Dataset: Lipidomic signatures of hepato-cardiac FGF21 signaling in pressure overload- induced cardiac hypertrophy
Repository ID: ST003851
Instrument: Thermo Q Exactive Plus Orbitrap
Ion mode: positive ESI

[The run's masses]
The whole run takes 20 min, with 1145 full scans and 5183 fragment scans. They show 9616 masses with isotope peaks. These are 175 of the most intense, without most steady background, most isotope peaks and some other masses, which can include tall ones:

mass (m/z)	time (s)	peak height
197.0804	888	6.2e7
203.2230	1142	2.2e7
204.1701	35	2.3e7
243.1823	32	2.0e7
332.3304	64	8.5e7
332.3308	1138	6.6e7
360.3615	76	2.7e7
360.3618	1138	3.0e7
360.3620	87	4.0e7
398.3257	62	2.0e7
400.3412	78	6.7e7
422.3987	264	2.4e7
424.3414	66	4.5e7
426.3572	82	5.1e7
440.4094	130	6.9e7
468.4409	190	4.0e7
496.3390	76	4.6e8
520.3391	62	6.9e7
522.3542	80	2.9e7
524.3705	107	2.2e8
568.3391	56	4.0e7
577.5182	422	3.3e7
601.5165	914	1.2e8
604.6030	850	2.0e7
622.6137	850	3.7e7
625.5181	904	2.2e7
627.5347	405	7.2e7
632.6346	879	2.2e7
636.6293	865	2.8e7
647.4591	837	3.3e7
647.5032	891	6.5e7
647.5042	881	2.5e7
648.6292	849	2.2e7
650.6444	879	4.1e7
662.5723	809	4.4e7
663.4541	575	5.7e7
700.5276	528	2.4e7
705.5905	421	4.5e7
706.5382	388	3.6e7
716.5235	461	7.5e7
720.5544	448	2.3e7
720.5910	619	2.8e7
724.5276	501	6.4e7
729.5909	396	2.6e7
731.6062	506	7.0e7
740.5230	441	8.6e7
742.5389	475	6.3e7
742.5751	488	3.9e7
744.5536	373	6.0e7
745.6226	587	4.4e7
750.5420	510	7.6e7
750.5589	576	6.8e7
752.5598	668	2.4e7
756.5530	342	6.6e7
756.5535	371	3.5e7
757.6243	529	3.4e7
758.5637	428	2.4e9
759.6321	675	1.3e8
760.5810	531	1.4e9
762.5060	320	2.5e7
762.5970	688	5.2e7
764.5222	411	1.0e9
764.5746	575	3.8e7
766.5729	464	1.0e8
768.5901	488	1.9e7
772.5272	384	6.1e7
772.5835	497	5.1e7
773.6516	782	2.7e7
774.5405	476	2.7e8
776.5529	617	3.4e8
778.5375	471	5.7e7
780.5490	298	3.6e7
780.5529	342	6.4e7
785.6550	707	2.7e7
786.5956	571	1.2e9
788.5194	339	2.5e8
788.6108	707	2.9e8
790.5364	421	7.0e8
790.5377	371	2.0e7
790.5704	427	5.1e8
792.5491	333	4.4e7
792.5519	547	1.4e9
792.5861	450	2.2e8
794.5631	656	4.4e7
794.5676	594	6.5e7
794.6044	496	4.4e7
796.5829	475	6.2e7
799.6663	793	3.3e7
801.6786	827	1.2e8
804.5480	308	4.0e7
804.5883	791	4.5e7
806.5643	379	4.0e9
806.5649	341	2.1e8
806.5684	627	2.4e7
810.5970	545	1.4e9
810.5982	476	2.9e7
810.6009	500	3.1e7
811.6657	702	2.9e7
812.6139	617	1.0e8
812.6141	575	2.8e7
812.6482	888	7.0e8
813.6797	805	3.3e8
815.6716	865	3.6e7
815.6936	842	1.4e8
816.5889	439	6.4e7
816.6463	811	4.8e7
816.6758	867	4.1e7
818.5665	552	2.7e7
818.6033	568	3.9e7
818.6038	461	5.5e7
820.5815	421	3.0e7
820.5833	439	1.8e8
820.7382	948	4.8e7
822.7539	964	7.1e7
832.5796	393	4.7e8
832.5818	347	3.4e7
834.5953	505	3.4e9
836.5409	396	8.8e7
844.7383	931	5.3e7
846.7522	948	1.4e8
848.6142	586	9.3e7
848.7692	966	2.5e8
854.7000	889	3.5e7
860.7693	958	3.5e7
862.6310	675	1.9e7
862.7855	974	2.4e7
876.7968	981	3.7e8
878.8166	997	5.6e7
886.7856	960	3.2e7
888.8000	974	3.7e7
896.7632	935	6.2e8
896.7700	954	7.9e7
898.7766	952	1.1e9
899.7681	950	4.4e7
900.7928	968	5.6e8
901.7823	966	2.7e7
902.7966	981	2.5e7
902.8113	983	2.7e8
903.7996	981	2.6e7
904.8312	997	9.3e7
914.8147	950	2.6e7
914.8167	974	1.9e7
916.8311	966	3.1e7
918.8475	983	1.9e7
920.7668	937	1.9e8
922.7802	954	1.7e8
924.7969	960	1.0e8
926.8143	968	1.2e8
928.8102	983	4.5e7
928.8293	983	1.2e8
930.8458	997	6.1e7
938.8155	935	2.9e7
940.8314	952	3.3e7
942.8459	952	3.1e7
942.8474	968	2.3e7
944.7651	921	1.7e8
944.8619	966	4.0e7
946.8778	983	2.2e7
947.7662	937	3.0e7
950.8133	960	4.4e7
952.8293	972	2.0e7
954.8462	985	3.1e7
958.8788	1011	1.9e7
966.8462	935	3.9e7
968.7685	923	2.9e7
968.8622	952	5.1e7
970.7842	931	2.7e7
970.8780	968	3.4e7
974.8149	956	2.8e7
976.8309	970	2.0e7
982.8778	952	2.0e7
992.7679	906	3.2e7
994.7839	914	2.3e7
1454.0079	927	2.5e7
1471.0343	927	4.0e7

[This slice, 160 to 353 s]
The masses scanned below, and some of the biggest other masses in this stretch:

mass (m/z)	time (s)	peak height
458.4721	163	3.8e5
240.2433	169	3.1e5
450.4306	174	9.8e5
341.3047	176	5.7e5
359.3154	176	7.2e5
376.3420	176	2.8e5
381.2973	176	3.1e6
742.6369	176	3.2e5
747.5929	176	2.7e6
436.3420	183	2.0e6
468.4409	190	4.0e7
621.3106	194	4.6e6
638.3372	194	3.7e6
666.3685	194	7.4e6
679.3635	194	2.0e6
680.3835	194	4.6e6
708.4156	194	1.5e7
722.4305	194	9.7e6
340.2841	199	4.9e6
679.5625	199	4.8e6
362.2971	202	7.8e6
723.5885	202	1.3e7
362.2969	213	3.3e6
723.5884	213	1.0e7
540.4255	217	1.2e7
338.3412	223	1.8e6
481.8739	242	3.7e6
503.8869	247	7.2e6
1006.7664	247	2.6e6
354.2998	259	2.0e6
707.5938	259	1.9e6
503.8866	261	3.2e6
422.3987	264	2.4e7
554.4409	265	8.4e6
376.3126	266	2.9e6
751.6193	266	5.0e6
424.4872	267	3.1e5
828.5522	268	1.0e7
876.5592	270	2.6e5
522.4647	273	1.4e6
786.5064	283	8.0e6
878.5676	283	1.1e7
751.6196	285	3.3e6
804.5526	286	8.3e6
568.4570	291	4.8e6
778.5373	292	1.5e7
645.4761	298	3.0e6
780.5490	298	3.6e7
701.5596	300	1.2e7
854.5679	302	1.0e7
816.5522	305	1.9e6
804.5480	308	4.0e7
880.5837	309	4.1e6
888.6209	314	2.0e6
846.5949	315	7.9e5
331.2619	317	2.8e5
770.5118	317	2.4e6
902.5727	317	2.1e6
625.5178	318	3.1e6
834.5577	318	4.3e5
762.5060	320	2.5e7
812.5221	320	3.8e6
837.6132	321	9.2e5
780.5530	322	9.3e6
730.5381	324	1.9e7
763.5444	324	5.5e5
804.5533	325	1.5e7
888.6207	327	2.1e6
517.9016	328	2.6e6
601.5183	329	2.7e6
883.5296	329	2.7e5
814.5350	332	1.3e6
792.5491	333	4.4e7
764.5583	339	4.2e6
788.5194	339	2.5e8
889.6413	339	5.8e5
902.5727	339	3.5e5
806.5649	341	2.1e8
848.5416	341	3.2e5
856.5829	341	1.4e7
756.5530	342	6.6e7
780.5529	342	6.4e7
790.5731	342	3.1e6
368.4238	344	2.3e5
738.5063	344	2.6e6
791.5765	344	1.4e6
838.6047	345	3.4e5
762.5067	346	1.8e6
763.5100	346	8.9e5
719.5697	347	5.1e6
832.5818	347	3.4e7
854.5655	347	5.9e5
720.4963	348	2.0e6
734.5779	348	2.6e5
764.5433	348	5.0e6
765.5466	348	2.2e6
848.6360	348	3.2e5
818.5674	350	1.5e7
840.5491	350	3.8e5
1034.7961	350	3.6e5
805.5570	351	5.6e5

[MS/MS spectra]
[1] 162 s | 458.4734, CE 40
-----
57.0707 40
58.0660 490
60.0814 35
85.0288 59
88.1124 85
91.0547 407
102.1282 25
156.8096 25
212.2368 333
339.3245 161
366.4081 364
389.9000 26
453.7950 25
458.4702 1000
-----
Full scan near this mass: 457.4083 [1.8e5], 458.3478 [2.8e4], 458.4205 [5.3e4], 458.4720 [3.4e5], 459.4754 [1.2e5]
Likely formula C32H60N ([M]+, ion C32H60N+). Likely class: Benzene and substituted derivatives.
Assigned peaks: 458.4702 C32H60N+ (precursor); 212.2368 C14H30N+; 102.1282 C6H16N+; 91.0547 C7H7+; 88.1124 C5H14N+; 60.0814 C3H10N+; 58.0660 C3H8N+; 57.0707 C4H9+

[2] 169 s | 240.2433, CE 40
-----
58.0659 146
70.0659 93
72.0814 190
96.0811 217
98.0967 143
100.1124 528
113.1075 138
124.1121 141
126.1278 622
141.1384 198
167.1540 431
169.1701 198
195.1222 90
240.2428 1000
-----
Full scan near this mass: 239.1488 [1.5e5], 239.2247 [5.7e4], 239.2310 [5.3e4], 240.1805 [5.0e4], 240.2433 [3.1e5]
Ion formula C14H30N3+; adduct and structure open.
Assigned peaks: 240.2428 C14H30N3+ (precursor); 169.1701 C10H21N2+; 167.1540 C10H19N2+; 141.1384 C8H17N2+; 126.1278 C8H16N+; 124.1121 C8H14N+; 113.1075 C6H13N2+; 100.1124 C6H14N+; 98.0967 C6H12N+; 96.0811 C6H10N+; 72.0814 C4H10N+; 70.0659 C4H8N+; 58.0659 C3H8N+

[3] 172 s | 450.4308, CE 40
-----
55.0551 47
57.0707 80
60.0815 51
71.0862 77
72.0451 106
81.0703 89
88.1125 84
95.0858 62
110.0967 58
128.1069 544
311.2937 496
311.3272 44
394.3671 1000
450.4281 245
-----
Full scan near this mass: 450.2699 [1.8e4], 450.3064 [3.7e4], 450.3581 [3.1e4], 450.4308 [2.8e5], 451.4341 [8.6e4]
Tentative composition C29H56NO2+. This ion alone may not settle the call.
Assigned peaks: 450.4281 C29H56NO2+ (precursor); 394.3671 C25H48NO2+; 311.2937 C20H39O2+; 128.1069 C7H14NO+; 110.0967 C7H12N+; 95.0858 C7H11+; 88.1125 C5H14N+; 81.0703 C6H9+; 72.0451 C3H6NO+; 71.0862 C5H11+; 60.0815 C3H10N+; 57.0707 C4H9+; 55.0551 C4H7+

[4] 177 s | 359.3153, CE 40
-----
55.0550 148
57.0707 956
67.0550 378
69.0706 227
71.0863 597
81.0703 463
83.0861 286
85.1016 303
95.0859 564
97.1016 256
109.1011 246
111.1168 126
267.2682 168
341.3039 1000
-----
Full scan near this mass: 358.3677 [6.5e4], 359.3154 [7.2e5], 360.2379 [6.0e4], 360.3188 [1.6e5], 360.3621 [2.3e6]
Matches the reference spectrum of MG 18:0: C21H42O4, ion [M+H]+. Compound class: monoacylglycerol.
Assigned peaks: 341.3039 C21H41O3+; 267.2682 C18H35O+; 111.1168 C8H15+; 109.1011 C8H13+; 97.1016 C7H13+; 95.0859 C7H11+; 85.1016 C6H13+; 83.0861 C6H11+; 81.0703 C6H9+; 71.0863 C5H11+; 69.0706 C5H9+; 67.0550 C5H7+; 57.0707 C4H9+; 55.0550 C4H7+

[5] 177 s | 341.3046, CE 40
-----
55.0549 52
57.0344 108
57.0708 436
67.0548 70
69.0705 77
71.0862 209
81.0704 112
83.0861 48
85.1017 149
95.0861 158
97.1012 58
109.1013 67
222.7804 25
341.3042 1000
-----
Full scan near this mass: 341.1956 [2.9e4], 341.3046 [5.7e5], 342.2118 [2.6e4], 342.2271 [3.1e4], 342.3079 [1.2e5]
Comes out with scan 4, and the two masses fit one molecule, C21H42O4, as [M+H]+ there and [M+H-H2O]+ here. That would make the ion C21H41O3+.
Assigned peaks: 341.3042 C21H41O3+ (precursor); 109.1013 C8H13+; 97.1012 C7H13+; 95.0861 C7H11+; 85.1017 C6H13+; 83.0861 C6H11+; 81.0704 C6H9+; 71.0862 C5H11+; 69.0705 C5H9+; 67.0548 C5H7+; 57.0708 C4H9+; 57.0344 C3H5O+; 55.0549 C4H7+

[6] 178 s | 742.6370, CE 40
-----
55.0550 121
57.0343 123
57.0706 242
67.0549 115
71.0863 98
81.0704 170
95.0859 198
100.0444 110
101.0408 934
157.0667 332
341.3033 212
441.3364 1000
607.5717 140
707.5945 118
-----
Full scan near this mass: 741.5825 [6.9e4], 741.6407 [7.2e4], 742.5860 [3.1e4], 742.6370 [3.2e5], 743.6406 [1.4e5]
Lipid: DG 18:0_26:6 (C47H80O5, [M+NH4]+).
Assigned peaks: 441.3364 C29H45O3+; 95.0859 C7H11+; 81.0704 C6H9+; 71.0863 C5H11+; 67.0549 C5H7+; 57.0706 C4H9+; 57.0343 C3H5O+; 55.0550 C4H7+

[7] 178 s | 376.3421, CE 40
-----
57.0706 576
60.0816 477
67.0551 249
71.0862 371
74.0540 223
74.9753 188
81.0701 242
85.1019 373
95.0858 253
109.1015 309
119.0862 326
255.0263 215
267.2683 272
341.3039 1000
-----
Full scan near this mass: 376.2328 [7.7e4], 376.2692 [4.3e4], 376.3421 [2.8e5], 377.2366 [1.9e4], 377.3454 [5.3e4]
Elutes with scan 4, and together they fit one molecule, C21H42O4, as [M+H]+ there and [M+NH4]+ here. So this ion is probably C21H46NO4+.
Assigned peaks: 341.3039 C21H41O3+; 267.2683 C18H35O+; 119.0862 C9H11+; 109.1015 C8H13+; 95.0858 C7H11+; 85.1019 C6H13+; 81.0701 C6H9+; 71.0862 C5H11+; 67.0551 C5H7+; 57.0706 C4H9+

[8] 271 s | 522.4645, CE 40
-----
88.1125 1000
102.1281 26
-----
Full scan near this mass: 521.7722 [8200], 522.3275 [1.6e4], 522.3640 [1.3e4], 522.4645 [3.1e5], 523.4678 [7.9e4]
Level 4: C29H65NO4P+.
Assigned peaks: 88.1125 C5H14N+

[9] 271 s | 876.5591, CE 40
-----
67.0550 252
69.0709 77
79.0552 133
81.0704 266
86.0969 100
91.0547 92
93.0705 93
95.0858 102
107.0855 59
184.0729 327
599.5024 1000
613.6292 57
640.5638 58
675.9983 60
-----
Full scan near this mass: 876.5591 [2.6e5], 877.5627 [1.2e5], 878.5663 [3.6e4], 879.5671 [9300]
Level 3: PI 36:4 | C45H79O13P | [M+NH4]+. Only the total of carbons and double bonds is known.
Assigned peaks: 613.6292 C43H81O+; 599.5024 C39H67O4+; 107.0855 C8H11+; 95.0858 C7H11+; 93.0705 C7H9+; 91.0547 C7H7+; 81.0704 C6H9+; 79.0552 C6H7+; 69.0709 C5H9+; 67.0550 C5H7+

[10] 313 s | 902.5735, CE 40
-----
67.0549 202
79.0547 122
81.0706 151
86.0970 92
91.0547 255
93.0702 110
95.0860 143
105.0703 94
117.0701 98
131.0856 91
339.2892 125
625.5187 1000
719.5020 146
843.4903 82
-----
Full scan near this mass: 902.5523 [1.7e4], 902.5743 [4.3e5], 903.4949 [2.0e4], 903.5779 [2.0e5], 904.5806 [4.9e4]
Likely formula C47H81O13P ([M+NH4]+, ion C47H85NO13P+). Likely class: Glycerophospholipids. A better scan would help confirm this.
Assigned peaks: 719.5020 C42H72O7P+; 339.2892 C21H39O3+; 131.0856 C10H11+; 117.0701 C9H9+; 105.0703 C8H9+; 95.0860 C7H11+; 93.0702 C7H9+; 91.0547 C7H7+; 81.0706 C6H9+; 79.0547 C6H7+; 67.0549 C5H7+

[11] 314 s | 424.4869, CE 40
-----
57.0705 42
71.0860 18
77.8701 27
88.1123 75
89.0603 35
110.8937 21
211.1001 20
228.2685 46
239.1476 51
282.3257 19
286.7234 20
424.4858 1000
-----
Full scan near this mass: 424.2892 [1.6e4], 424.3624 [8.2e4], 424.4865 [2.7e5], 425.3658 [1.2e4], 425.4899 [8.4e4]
Ion formula C29H62N+; adduct and structure open.

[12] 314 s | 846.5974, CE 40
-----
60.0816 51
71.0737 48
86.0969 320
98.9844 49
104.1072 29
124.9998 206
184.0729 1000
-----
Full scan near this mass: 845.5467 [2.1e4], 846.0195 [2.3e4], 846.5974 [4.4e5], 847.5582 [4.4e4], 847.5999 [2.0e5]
Tentative composition C49H85NO8P+. Likely class: Glycerophospholipids.
Assigned peaks: 124.9998 C2H6O4P+; 98.9844 H4O4P+; 86.0969 C5H12N+; 60.0816 C3H10N+

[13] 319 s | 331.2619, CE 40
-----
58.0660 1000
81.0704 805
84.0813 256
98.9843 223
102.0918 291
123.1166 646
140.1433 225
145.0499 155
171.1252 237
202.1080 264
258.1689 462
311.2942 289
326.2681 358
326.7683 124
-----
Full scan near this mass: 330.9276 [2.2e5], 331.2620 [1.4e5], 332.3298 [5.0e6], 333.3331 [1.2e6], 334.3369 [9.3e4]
Low-mass fragments fit 140.1433 C9H18N+, 123.1166 C9H15+, 84.0813 C5H10N+, 81.0704 C6H9+, 58.0660 C3H8N+. Possible markers: 84.0813 (lysine or pipecolate immonium). No confident formula. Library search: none. The spectrum may be mixed.

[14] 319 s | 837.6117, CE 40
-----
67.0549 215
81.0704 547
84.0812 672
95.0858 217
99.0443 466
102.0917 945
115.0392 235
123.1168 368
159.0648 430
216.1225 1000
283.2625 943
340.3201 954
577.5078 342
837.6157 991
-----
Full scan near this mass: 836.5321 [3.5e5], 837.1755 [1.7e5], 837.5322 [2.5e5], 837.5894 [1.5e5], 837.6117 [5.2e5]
Tentative composition C47H86N2O8P+. This ion alone may not settle the call. The spectrum may be mixed.
Assigned peaks: 837.6157 C47H86N2O8P+ (precursor); 340.3201 C21H42NO2+; 283.2625 C18H35O2+; 216.1225 C10H18NO4+; 159.0648 C7H11O4+; 123.1168 C9H15+; 115.0392 C5H7O3+; 102.0917 C5H12NO+; 99.0443 C5H7O2+; 95.0858 C7H11+; 84.0812 C5H10N+; 81.0704 C6H9+; 67.0549 C5H7+

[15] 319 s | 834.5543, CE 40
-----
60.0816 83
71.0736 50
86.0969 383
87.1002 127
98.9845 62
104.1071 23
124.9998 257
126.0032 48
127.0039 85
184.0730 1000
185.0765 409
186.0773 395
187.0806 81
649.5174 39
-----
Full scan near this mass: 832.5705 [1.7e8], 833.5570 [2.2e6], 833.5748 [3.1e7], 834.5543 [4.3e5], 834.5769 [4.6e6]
Low-mass fragments fit 127.0039 C5H3O4+, 86.0969 C5H12N+, 60.0816 C3H10N+. No confident formula. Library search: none. The spectrum may be mixed.

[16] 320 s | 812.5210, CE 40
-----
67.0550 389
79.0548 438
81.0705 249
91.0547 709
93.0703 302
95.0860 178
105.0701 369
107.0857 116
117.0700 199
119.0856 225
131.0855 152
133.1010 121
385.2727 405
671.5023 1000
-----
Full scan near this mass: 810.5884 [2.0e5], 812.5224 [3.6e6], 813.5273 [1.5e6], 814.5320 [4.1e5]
Ion formula C47H75NO8P+; adduct and structure open. Likely class: Glycerophospholipids.
Assigned peaks: 133.1010 C10H13+; 131.0855 C10H11+; 119.0856 C9H11+; 117.0700 C9H9+; 107.0857 C8H11+; 105.0701 C8H9+; 95.0860 C7H11+; 93.0703 C7H9+; 91.0547 C7H7+; 81.0705 C6H9+; 79.0548 C6H7+; 67.0550 C5H7+

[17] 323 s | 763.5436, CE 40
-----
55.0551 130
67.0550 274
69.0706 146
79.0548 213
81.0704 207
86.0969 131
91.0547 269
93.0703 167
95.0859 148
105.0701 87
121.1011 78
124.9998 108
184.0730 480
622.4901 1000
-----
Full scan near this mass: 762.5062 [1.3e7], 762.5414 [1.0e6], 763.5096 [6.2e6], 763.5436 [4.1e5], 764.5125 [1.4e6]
Low-mass fragments fit 121.1011 C9H13+, 105.0701 C8H9+, 95.0859 C7H11+, 93.0703 C7H9+, 91.0547 C7H7+, 86.0969 C5H12N+, 81.0704 C6H9+, 79.0548 C6H7+, 69.0706 C5H9+, 67.0550 C5H7+, 55.0551 C4H7+. Possible markers: 91.0547 (benzyl or tropylium). No confident formula. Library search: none. The spectrum may be mixed.

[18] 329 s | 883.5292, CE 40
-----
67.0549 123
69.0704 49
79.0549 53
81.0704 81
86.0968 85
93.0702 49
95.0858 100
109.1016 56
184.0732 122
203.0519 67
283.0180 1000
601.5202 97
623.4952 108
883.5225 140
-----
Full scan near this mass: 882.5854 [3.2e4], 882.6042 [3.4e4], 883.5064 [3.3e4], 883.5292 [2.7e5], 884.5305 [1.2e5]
Likely formula C45H81O13P ([M+Na]+, ion C45H81NaO13P+).
Assigned peaks: 203.0519 C6H12NaO6+; 109.1016 C8H13+; 95.0858 C7H11+; 93.0702 C7H9+; 81.0704 C6H9+; 79.0549 C6H7+; 69.0704 C5H9+; 67.0549 C5H7+

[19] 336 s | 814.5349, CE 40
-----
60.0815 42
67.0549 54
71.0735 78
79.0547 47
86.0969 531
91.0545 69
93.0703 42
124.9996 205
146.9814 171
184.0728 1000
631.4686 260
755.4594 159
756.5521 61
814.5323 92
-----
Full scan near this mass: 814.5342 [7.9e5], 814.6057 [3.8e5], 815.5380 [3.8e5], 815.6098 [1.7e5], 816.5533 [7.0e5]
Tentative composition C45H78NNaO8P+. Likely class: Glycerophospholipids.
Assigned peaks: 814.5323 C45H78NNaO8P+ (precursor); 146.9814 C2H5NaO4P+; 93.0703 C7H9+; 91.0545 C7H7+; 86.0969 C5H12N+; 79.0547 C6H7+; 67.0549 C5H7+; 60.0815 C3H10N+

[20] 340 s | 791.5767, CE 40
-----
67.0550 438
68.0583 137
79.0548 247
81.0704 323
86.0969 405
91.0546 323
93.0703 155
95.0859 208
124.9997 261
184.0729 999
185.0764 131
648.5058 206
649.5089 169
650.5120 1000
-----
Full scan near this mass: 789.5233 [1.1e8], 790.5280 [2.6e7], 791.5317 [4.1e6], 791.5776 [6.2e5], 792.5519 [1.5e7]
Tentatively the lipid PC O-38:7 (C46H80NO7P, [M+H]+). The selected precursor is its M+1 isotope peak. The spectrum may be mixed.

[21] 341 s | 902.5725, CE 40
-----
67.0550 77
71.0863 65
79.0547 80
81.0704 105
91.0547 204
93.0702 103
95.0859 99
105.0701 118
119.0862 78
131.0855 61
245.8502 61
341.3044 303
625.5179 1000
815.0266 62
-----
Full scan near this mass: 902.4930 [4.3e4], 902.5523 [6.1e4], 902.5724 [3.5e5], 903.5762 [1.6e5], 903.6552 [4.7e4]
Likely formula C47H81O13P ([M+NH4]+, ion C47H85NO13P+). Likely class: Glycerophospholipids.
Assigned peaks: 341.3044 C21H41O3+; 131.0855 C10H11+; 119.0862 C9H11+; 105.0701 C8H9+; 95.0859 C7H11+; 93.0702 C7H9+; 91.0547 C7H7+; 81.0704 C6H9+; 79.0547 C6H7+; 71.0863 C5H11+; 67.0550 C5H7+

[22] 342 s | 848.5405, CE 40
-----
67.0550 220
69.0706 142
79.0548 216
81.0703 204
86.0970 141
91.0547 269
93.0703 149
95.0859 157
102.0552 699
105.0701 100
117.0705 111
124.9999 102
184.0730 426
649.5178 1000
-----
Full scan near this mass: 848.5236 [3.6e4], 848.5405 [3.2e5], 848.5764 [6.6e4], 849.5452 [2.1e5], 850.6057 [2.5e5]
Low-mass fragments fit 117.0705 C9H9+, 105.0701 C8H9+, 102.0552 C4H8NO2+, 95.0859 C7H11+, 93.0703 C7H9+, 91.0547 C7H7+, 86.0970 C5H12N+, 81.0703 C6H9+, 79.0548 C6H7+, 69.0706 C5H9+, 67.0550 C5H7+. Possible markers: 91.0547 (benzyl or tropylium). No confident formula. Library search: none.

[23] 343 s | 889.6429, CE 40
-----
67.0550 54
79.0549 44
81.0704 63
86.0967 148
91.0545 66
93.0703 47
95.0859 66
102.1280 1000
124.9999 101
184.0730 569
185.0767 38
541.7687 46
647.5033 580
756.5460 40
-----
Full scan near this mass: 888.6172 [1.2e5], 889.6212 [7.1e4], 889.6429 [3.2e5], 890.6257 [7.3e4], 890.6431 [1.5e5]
Low-mass fragments fit 102.1280 C6H16N+, 95.0859 C7H11+, 91.0545 C7H7+, 86.0967 C5H12N+, 81.0704 C6H9+, 67.0550 C5H7+. No confident formula. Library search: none.

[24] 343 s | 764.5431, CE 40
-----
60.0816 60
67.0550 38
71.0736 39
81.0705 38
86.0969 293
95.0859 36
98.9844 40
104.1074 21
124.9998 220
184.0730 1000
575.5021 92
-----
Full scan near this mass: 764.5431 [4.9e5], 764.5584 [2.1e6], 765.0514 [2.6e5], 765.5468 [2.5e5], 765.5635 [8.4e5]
Tentative composition C40H79NO10P+. Likely class: Glycerophospholipids. The spectrum may be mixed.
Assigned peaks: 575.5021 C37H67O4+; 124.9998 C2H6O4P+; 86.0969 C5H12N+; 60.0816 C3H10N+

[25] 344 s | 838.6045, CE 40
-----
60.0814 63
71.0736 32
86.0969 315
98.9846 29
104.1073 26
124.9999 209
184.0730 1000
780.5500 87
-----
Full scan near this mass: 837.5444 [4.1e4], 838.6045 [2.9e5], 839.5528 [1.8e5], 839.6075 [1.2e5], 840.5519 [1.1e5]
Low-mass fragments fit 86.0969 C5H12N+, 60.0814 C3H10N+. No confident formula. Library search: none.

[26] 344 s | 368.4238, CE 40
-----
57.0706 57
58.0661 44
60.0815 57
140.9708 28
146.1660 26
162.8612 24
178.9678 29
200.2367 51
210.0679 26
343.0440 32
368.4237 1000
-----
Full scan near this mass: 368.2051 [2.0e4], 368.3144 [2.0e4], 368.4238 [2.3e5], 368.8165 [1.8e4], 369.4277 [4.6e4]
Tentative composition C25H54N+. Likely class: Organonitrogen compounds.
Assigned peaks: 368.4237 C25H54N+ (precursor); 200.2367 C13H30N+; 60.0815 C3H10N+; 58.0661 C3H8N+; 57.0706 C4H9+

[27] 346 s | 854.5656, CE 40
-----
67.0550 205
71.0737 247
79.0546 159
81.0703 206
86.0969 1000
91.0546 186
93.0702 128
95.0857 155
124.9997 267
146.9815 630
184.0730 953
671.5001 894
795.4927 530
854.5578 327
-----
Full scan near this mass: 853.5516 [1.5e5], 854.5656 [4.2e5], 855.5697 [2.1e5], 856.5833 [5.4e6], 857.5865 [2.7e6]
Ion formula C48H82NNaO8P+; adduct and structure open. Likely class: Glycerophospholipids. A better scan would help confirm this.
Assigned peaks: 795.4927 C45H73NaO8P+; 146.9815 C2H5NaO4P+; 95.0857 C7H11+; 93.0702 C7H9+; 91.0546 C7H7+; 86.0969 C5H12N+; 81.0703 C6H9+; 79.0546 C6H7+; 67.0550 C5H7+

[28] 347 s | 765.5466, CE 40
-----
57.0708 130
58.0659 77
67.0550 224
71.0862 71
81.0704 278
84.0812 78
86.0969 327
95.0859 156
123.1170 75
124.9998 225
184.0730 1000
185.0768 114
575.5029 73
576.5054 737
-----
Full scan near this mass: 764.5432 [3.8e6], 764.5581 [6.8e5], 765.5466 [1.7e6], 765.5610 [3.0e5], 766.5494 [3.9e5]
Tentative composition C40H79NO10P+. The selected precursor is its M+1 isotope peak.

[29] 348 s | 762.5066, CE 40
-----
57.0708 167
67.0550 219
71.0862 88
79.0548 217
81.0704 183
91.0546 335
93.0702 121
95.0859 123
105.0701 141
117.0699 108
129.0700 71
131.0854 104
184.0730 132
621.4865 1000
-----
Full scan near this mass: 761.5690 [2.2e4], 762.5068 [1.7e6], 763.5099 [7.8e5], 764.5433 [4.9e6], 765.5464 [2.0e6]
Ion formula C43H73NO8P+; adduct and structure open. Likely class: Glycerophospholipids.
Assigned peaks: 131.0854 C10H11+; 129.0700 C10H9+; 117.0699 C9H9+; 105.0701 C8H9+; 95.0859 C7H11+; 93.0702 C7H9+; 91.0546 C7H7+; 81.0704 C6H9+; 79.0548 C6H7+; 71.0862 C5H11+; 67.0550 C5H7+; 57.0708 C4H9+

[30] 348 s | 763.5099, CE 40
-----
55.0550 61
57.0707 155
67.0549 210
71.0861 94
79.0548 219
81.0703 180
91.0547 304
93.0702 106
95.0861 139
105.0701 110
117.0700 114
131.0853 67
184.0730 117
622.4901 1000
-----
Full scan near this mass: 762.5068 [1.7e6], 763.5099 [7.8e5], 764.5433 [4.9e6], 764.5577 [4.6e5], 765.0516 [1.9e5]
Ion formula C43H73NO8P+; adduct and structure open. Likely class: Glycerophospholipids. The selected precursor is its M+1 isotope peak.

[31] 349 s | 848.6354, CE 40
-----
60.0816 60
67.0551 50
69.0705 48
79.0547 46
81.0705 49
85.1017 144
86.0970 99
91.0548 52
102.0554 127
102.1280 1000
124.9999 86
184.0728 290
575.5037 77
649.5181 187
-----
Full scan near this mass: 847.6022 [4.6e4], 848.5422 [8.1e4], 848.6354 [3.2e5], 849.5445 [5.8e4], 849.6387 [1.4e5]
Low-mass fragments fit 102.1280 C6H16N+, 102.0554 C4H8NO2+, 91.0548 C7H7+, 86.0970 C5H12N+, 85.1017 C6H13+, 60.0816 C3H10N+. No confident formula. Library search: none.

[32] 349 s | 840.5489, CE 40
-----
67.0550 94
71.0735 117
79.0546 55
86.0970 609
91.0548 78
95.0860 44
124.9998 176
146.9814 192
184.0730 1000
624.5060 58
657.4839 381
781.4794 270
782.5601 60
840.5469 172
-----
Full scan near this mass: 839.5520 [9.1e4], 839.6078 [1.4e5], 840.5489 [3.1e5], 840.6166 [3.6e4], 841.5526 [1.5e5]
Tentative composition C47H80NNaO8P+. Likely class: Glycerophospholipids.
Assigned peaks: 840.5469 C47H80NNaO8P+ (precursor); 781.4794 C44H71NaO8P+; 146.9814 C2H5NaO4P+; 95.0860 C7H11+; 91.0548 C7H7+; 86.0970 C5H12N+; 79.0546 C6H7+; 67.0550 C5H7+

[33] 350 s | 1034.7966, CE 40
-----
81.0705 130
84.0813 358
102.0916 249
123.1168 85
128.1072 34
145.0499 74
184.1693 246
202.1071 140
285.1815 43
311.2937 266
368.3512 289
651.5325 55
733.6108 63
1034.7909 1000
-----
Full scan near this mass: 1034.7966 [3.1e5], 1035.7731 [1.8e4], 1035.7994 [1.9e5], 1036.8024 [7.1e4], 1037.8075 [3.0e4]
Low-mass fragments fit 123.1168 C9H15+, 84.0813 C5H10N+, 81.0705 C6H9+. Possible markers: 84.0813 (lysine or pipecolate immonium). No confident formula. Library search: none.

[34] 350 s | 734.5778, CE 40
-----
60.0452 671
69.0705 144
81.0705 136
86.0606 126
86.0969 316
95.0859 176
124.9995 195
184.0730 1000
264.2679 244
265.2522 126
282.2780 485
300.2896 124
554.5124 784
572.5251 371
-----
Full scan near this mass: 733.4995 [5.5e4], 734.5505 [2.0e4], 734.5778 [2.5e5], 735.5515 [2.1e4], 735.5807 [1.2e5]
Mass differences fit C6H10O5 to 572.5251. Low-mass fragments fit 95.0859 C7H11+, 86.0969 C5H12N+, 86.0606 C4H8NO+, 81.0705 C6H9+, 69.0705 C5H9+, 60.0452 C2H6NO+. No confident formula. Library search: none.

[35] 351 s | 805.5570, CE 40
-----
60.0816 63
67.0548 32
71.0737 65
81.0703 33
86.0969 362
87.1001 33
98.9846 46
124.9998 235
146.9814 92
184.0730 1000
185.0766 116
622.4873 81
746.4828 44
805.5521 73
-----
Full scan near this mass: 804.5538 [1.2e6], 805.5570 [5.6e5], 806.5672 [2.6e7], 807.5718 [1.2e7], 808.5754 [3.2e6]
Probably PC 38:7, C46H78NO8P, as [M+H]+. The selected precursor is its M+1 isotope peak.

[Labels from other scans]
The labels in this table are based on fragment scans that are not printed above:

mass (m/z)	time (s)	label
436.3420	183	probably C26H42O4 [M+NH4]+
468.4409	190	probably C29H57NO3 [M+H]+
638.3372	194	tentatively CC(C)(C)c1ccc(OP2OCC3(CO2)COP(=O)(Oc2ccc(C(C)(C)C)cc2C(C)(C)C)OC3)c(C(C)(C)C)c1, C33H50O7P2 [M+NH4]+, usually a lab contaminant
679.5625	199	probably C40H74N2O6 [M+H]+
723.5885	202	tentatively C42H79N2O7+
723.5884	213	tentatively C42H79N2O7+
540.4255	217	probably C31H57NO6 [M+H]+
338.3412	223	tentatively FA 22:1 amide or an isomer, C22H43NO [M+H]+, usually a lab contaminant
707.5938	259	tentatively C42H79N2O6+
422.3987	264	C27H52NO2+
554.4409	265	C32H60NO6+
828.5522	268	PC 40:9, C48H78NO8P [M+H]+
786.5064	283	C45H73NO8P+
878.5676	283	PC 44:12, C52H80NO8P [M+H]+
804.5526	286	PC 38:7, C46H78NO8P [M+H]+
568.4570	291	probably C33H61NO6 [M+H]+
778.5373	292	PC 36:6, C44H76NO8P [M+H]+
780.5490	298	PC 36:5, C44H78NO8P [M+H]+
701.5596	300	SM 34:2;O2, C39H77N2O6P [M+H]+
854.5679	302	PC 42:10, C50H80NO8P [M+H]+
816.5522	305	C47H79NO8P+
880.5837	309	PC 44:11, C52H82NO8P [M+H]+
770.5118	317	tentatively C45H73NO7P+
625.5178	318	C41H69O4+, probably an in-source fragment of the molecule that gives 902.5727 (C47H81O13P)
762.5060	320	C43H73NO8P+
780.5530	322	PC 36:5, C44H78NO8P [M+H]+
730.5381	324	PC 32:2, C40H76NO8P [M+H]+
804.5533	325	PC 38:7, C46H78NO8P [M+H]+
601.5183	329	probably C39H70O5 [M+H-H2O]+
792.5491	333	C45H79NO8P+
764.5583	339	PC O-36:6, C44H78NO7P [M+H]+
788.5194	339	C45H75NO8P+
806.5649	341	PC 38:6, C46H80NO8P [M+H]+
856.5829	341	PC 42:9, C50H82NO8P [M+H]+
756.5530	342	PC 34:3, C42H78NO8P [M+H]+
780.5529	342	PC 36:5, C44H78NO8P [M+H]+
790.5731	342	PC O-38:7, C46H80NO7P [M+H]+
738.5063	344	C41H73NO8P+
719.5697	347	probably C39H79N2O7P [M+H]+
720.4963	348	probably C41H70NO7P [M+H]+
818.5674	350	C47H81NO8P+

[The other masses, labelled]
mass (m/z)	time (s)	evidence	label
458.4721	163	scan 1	probably C32H60N [M]+
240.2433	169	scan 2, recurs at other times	C14H30N3+ (perhaps background, or a peak's tail)
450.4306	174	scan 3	tentatively C29H56NO2+
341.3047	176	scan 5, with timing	probably [M+H-H2O]+ of the molecule that gives 359.3154 (putatively MG 18:0)
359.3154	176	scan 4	putatively MG 18:0, C21H42O4 [M+H]+
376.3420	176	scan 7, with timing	probably [M+NH4]+ of the molecule that gives 359.3154 (putatively MG 18:0)
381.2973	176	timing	probably [M+Na]+ of the molecule that gives 359.3154 (putatively MG 18:0)
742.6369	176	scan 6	DG 18:0_26:6, C47H80O5 [M+NH4]+
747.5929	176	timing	probably [M+Na]+ of the molecule that gives 742.6369 (DG 18:0_26:6)
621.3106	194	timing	probably [M+H]+ of the molecule that gives 638.3372 (C33H50O7P2), usually a lab contaminant
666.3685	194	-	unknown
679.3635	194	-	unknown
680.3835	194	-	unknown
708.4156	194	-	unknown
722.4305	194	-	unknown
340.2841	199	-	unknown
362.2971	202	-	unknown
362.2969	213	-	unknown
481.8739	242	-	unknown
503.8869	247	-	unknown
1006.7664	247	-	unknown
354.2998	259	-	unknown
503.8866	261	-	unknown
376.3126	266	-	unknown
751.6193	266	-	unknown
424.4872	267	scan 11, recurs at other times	probably C29H62N+ (perhaps background, or a peak's tail)
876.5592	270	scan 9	PI 36:4, C45H79O13P [M+NH4]+
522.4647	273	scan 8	C29H65NO4P+
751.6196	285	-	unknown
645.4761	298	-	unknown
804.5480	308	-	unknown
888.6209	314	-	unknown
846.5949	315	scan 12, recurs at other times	tentatively C49H85NO8P+ (perhaps background, or a peak's tail)
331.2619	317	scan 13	unknown
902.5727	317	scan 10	probably C47H81O13P [M+NH4]+
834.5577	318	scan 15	unknown
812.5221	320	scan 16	C47H75NO8P+
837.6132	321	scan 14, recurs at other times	tentatively C47H86N2O8P+ (the spectrum may be mixed) (perhaps background, or a peak's tail)
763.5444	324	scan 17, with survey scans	probably an isotope peak of 762.5419
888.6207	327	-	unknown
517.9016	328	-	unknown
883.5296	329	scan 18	probably C45H81O13P [M+Na]+
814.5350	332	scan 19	tentatively C45H78NNaO8P+
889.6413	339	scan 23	unknown
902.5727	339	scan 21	probably C47H81O13P [M+NH4]+
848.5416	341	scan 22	unknown
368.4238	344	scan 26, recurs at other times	tentatively C25H54N+ (perhaps background, or a peak's tail)
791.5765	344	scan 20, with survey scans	probably an isotope peak of 790.5731
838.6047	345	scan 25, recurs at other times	unknown (perhaps background, or a peak's tail)
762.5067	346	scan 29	C43H73NO8P+
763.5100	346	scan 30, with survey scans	probably an isotope peak of 762.5067
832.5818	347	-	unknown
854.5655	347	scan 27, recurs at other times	probably C48H82NNaO8P+ (perhaps background, or a peak's tail)
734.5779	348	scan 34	unknown
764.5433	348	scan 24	tentatively C40H79NO10P+ (the spectrum may be mixed)
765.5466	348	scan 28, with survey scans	probably an isotope peak of 764.5433
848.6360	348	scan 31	unknown
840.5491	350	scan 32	tentatively C47H80NNaO8P+
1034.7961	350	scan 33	unknown
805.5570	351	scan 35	perhaps an isotope peak of C46H79NO8P+

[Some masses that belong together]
- At 176 s, 4 masses probably come from one molecule, putatively MG 18:0 (C21H42O4): 359.3154 [M+H]+, 381.2973 [M+Na]+, 376.3420 [M+NH4]+ and 341.3047 [M+H-H2O]+.
- At 176 s, 2 masses probably come from one molecule, DG 18:0_26:6 (C47H80O5): 742.6369 [M+NH4]+ and 747.5929 [M+Na]+.
- At 194 s, 2 masses probably come from one molecule, tentatively CC(C)(C)c1ccc(OP2OCC3(CO2)COP(=O)(Oc2ccc(C(C)(C)C)cc2C(C)(C)C)OC3)c(C(C)(C)C)c1 (C33H50O7P2), usually a lab contaminant: 638.3372 [M+NH4]+ and 621.3106 [M+H]+.
- At 317 s, 2 masses probably come from one molecule, C47H81O13P: 902.5727 [M+NH4]+ and 625.5178 fragment.